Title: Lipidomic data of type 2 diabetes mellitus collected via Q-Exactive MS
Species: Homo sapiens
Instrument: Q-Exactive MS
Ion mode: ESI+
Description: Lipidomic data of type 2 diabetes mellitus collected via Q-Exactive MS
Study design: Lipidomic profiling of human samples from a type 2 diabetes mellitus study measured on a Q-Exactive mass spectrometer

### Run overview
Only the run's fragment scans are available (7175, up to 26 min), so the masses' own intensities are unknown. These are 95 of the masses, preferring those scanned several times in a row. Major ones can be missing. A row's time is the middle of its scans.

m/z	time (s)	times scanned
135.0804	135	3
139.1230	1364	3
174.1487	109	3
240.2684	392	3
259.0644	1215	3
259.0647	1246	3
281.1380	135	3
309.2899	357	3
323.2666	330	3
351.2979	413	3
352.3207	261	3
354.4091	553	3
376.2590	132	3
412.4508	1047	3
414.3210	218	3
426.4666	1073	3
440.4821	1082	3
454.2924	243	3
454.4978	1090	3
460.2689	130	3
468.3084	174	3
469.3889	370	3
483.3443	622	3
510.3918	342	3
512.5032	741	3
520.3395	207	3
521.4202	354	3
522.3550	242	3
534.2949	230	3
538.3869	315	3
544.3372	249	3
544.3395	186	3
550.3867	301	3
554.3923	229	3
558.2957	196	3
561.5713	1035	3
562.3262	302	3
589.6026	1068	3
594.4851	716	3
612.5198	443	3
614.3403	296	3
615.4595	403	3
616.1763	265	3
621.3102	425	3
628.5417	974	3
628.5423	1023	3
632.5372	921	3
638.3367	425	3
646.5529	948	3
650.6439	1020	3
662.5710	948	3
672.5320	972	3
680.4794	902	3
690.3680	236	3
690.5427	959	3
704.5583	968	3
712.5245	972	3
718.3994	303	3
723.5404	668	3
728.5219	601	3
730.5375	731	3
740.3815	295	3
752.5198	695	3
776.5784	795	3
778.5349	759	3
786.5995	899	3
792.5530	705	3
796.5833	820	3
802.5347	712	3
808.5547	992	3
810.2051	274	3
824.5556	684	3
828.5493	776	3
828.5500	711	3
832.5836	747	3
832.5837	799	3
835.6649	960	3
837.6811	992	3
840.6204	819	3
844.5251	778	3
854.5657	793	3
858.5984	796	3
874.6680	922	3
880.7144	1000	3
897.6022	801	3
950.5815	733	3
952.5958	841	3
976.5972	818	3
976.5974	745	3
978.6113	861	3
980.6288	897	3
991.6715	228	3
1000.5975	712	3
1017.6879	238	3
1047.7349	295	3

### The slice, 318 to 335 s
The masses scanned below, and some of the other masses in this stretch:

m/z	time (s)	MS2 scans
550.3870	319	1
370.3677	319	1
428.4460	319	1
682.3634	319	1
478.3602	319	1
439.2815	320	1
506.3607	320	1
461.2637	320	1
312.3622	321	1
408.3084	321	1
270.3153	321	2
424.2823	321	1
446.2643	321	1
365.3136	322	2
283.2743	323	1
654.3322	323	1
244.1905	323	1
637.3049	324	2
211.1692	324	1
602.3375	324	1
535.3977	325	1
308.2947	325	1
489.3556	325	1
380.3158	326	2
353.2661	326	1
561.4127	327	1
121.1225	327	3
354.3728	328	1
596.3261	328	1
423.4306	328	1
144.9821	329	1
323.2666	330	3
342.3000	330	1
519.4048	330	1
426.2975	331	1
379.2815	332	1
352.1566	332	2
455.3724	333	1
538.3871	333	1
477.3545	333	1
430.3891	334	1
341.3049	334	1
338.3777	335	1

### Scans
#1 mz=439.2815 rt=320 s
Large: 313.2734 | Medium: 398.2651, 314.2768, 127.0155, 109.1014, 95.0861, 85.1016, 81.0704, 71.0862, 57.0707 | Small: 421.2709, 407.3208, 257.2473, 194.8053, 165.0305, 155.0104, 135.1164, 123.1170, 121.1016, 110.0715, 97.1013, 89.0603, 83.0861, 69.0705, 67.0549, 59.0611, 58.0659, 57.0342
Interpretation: C21H44O7P+; most likely C21H43O7P as [M+H]+. No structure assigned.

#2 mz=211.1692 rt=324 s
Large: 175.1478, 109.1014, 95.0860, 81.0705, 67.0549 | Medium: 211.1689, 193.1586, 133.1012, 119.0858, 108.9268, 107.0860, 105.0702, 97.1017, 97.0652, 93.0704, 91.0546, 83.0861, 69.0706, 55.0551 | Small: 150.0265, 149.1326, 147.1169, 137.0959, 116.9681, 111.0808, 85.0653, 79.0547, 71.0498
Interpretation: Likely the lipid FA 13:1;O (C13H24O3, [M+H-H2O]+).
Assigned peaks:
- 211.1689: C13H23O2+ precursor
- 193.1586: C13H21O+
- 175.1478: C13H19+
- 149.1326: C11H17+
- 147.1169: C11H15+
- 137.0959: C9H13O+
- 133.1012: C10H13+
- 111.0808: C7H11O+
- 109.1014: C8H13+
- 107.0860: C8H11+
- 105.0702: C8H9+
- 97.1017: C7H13+
- 97.0652: C6H9O+
- 95.0860: C7H11+
- 93.0704: C7H9+
- 91.0546: C7H7+
- 85.0653: C5H9O+
- 83.0861: C6H11+
- 81.0705: C6H9+
- 79.0547: C6H7+
- 71.0498: C4H7O+
- 69.0706: C5H9+
- 67.0549: C5H7+
- 55.0551: C4H7+

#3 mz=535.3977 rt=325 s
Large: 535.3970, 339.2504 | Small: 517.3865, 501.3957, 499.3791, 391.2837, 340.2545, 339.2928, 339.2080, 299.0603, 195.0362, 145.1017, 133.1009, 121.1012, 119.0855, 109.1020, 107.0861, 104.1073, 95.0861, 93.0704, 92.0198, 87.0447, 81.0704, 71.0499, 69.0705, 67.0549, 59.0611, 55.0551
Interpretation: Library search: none. No formula scored well. Fragments with one fitting formula: 104.1073 C5H14NO+, 95.0861 C7H11+, 81.0704 C6H9+, 69.0705 C5H9+.

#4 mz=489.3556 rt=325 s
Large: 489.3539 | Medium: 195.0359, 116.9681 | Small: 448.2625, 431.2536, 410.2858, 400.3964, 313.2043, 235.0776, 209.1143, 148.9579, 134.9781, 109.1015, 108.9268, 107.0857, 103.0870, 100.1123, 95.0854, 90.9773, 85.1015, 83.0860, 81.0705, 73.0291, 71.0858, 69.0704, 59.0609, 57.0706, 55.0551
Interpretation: Best ion formula, uncertain: C28H50NaO5+. Another ion of the same compound would help confirm this.

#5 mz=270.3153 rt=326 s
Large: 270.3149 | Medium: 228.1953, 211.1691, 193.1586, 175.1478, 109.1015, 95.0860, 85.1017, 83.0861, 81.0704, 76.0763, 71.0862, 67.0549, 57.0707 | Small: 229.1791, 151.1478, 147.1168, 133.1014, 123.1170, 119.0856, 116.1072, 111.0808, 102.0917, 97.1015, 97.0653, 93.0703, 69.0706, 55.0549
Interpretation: Ion formula C18H40N+; adduct and structure open.

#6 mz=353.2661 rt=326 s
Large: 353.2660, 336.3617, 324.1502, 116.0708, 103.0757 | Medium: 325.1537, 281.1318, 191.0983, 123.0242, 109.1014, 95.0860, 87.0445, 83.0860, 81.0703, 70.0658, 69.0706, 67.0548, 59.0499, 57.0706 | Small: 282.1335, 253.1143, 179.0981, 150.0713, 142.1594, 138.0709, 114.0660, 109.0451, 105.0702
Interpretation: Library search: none. No formula scored well. Fragments with one fitting formula: 116.0708 C5H10NO2+, 109.1014 C8H13+, 103.0757 C5H11O2+, 95.0860 C7H11+, 87.0445 C4H7O2+, 83.0860 C6H11+, 81.0703 C6H9+, 70.0658 C4H8N+, 67.0548 C5H7+. Commonly read as 70.0658 (proline immonium), though other structures fit.

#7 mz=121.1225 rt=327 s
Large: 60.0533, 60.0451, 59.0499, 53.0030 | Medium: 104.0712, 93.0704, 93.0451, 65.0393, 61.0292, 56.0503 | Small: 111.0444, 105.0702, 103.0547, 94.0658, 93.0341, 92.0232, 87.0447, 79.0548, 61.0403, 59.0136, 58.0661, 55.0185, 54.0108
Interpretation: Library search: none. No formula scored well.

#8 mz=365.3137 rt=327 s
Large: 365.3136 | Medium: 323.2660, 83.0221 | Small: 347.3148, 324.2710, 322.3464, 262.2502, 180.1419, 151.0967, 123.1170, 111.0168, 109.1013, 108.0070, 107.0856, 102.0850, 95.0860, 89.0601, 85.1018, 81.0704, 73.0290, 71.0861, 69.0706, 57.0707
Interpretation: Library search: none. No formula scored well. Fragments with one fitting formula: 151.0967 C6H15O4+, 123.1170 C9H15+, 109.1013 C8H13+, 107.0856 C8H11+, 95.0860 C7H11+, 89.0601 C4H9O2+, 85.1018 C6H13+, 81.0704 C6H9+, 73.0290 C3H5O2+, 71.0861 C5H11+. Commonly read as 89.0601 (polyethylene glycol unit), though other structures fit.

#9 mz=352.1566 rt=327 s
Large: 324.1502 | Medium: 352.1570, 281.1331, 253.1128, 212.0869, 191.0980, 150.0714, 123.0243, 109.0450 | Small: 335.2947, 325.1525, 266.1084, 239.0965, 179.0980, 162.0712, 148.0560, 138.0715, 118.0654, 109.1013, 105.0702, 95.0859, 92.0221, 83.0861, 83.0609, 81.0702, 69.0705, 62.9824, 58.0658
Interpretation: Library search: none. No formula scored well. Fragments with one fitting formula: 118.0654 C8H8N+, 109.1013 C8H13+, 105.0702 C8H9+, 95.0859 C7H11+, 83.0609 C4H7N2+, 81.0702 C6H9+, 69.0705 C5H9+, 58.0658 C3H8N+.

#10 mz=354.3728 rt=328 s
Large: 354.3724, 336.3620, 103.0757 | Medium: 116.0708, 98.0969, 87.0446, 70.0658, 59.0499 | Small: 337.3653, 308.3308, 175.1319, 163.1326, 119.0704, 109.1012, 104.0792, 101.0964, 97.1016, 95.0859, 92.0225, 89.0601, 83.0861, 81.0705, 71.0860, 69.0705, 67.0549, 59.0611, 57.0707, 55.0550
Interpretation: C23H48NO+; most likely C23H47NO as [M+H]+. No structure assigned.

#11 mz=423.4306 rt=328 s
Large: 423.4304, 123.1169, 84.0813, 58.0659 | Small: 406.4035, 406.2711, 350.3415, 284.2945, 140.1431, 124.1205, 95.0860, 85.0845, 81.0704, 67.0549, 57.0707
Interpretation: [M+H]+ of C27H54N2O; probably N-(2,2,6,6-tetramethylpiperidin-4-yl)octadecanamide, CCCCCCCCCCCCCCCCCC(=O)NC1CC(C)(C)NC(C)(C)C1 or a near isomer. Likely class: Fatty Acyls.
Assigned peaks:
- 423.4304: C27H55N2O+ precursor
- 350.3415: C23H44NO+
- 123.1169: C9H15+
- 84.0813: C5H10N+
- 81.0704: C6H9+
- 58.0659: C3H8N+

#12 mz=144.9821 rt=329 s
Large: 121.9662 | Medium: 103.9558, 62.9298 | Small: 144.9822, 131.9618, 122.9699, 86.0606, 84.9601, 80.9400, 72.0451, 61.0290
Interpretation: Likely inorganic or metal-containing ion.

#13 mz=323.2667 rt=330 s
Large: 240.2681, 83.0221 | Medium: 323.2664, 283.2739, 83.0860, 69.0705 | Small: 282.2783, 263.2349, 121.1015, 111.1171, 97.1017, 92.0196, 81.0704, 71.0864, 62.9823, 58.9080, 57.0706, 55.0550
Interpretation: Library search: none. No formula scored well. Fragments with one fitting formula: 83.0860 C6H11+, 69.0705 C5H9+.

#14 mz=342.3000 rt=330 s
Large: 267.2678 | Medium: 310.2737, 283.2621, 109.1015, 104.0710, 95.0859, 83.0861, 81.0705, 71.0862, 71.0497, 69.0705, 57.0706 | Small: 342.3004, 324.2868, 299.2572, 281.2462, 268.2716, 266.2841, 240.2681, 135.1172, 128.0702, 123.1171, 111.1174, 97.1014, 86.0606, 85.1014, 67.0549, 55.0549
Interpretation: Ion formula C20H40NO3+; adduct and structure open.

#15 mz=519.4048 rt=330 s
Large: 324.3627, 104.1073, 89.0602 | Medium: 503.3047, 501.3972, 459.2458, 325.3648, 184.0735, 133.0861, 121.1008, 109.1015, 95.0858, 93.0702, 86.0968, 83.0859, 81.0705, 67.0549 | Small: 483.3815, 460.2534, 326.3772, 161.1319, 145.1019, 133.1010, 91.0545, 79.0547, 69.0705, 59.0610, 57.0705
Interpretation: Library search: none. No formula scored well. Precursor loses H2O to 501.3972. Fragments with one fitting formula: 145.1019 C11H13+, 133.1010 C10H13+, 133.0861 C6H13O3+, 109.1015 C8H13+, 104.1073 C5H14NO+, 95.0858 C7H11+, 93.0702 C7H9+, 91.0545 C7H7+, 89.0602 C4H9O2+, 86.0968 C5H12N+, 83.0859 C6H11+, 81.0705 C6H9+, 79.0547 C6H7+, 69.0705 C5H9+, 67.0549 C5H7+, 59.0610 C2H7N2+, 57.0705 C4H9+. Commonly read as 133.0861 (polyethylene glycol unit), 104.1073 (choline), 89.0602 (polyethylene glycol unit), though other structures fit.

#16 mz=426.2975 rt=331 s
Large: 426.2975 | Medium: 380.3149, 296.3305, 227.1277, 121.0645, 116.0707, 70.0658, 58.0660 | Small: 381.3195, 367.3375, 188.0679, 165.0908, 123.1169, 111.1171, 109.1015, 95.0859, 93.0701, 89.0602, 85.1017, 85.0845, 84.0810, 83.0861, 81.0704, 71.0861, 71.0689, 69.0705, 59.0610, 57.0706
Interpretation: [M+Na]+ of C25H41NO3; a weak lead is Phe-C16:0, CCCCCCCCCCCCCCCC(=O)NC(Cc1ccccc1)C(=O)O or something close to it. Another ion of the same compound would help confirm this.
Assigned peaks:
- 426.2975: C25H41NNaO3+ precursor
- 227.1277: C13H18NNaO+•
- 188.0679: C9H11NNaO2+
- 165.0908: C10H13O2+
- 123.1169: C9H15+
- 121.0645: C8H9O+
- 116.0707: C5H10NO2+
- 111.1171: C8H15+
- 109.1015: C8H13+
- 95.0859: C7H11+
- 93.0701: C7H9+
- 85.1017: C6H13+
- 84.0810: C5H10N+
- 83.0861: C6H11+
- 81.0704: C6H9+
- 71.0861: C5H11+
- 70.0658: C4H8N+
- 69.0705: C5H9+
- 58.0660: C3H8N+
- 57.0706: C4H9+

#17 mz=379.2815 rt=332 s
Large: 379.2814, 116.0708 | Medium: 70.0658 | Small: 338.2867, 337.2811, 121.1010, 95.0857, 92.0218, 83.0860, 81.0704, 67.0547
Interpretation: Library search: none. No formula scored well. Fragments with one fitting formula: 116.0708 C5H10NO2+, 70.0658 C4H8N+. Commonly read as 70.0658 (proline immonium), though other structures fit.

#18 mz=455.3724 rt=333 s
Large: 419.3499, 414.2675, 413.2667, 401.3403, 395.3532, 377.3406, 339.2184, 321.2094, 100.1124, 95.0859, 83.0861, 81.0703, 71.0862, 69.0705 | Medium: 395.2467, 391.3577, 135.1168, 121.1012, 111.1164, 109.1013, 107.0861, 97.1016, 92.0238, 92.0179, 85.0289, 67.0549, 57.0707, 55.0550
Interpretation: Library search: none. No formula scored well. Precursor loses C2H4O2 to 395.3532, CH2O2 + H2O to 391.3577. Fragments with one fitting formula: 135.1168 C10H15+, 121.1012 C9H13+, 109.1013 C8H13+, 107.0861 C8H11+, 100.1124 C6H14N+, 97.1016 C7H13+, 95.0859 C7H11+, 85.0289 C4H5O2+, 83.0861 C6H11+, 81.0703 C6H9+, 71.0862 C5H11+, 69.0705 C5H9+, 67.0549 C5H7+.

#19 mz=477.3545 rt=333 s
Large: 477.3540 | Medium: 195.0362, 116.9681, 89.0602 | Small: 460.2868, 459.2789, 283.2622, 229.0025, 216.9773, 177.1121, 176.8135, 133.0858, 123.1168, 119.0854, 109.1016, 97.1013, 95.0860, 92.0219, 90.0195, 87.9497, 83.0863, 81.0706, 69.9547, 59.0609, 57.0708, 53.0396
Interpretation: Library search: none. No formula scored well. Fragments with one fitting formula: 133.0858 C6H13O3+, 123.1168 C9H15+, 119.0854 C9H11+, 109.1016 C8H13+, 97.1013 C7H13+, 95.0860 C7H11+, 89.0602 C4H9O2+, 59.0609 C2H7N2+. Commonly read as 133.0858 (polyethylene glycol unit), 89.0602 (polyethylene glycol unit), though other structures fit.

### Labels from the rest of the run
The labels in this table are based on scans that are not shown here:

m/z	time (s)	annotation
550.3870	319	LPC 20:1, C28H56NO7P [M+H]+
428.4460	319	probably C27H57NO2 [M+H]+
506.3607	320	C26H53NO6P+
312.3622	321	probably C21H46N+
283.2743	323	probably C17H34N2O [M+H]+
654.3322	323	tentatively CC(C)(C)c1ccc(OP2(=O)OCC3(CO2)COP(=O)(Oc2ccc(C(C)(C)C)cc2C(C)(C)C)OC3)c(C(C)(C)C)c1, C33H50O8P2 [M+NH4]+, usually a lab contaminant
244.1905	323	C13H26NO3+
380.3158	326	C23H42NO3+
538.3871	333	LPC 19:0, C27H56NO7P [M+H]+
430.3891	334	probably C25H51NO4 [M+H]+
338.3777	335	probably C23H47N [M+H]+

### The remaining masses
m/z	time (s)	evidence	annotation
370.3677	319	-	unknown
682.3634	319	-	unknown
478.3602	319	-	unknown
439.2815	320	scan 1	probably C21H43O7P [M+H]+
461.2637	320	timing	probably [M+Na]+ of the molecule that gives 439.2815 (C21H43O7P)
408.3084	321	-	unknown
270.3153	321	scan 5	probably C18H40N+
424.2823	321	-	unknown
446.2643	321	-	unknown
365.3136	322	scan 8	unknown
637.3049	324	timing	probably [M+H]+ of the molecule that gives 654.3322 (C33H50O8P2), usually a lab contaminant
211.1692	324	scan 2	likely FA 13:1;O, C13H24O3 [M+H-H2O]+
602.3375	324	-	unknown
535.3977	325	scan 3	unknown
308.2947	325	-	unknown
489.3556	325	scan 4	tentatively C28H50NaO5+
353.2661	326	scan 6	unknown
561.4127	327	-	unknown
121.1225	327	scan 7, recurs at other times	unknown (perhaps background, or a peak's tail)
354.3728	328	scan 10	probably C23H47NO [M+H]+
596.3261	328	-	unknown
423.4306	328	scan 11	likely N-(2,2,6,6-tetramethylpiperidin-4-yl)octadecanamide or an isomer, C27H54N2O [M+H]+, usually a lab contaminant
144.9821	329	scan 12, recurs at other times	probably an inorganic or metal-containing ion (perhaps background, or a peak's tail)
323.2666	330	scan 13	unknown
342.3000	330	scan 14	probably C20H40NO3+
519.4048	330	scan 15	unknown
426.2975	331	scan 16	tentatively Phe-C16:0 or an isomer, C25H41NO3 [M+Na]+
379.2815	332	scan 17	unknown
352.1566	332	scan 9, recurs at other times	unknown (perhaps background, or a peak's tail)
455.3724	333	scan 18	unknown
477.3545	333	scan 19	unknown
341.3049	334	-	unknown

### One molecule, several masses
- At 320 s, 2 masses probably come from one molecule, C21H43O7P: 439.2815 [M+H]+ and 461.2637 [M+Na]+.
- At 323 s, 2 masses probably come from one molecule, tentatively CC(C)(C)c1ccc(OP2(=O)OCC3(CO2)COP(=O)(Oc2ccc(C(C)(C)C)cc2C(C)(C)C)OC3)c(C(C)(C)C)c1 (C33H50O8P2), usually a lab contaminant: 654.3322 [M+NH4]+ and 637.3049 [M+H]+.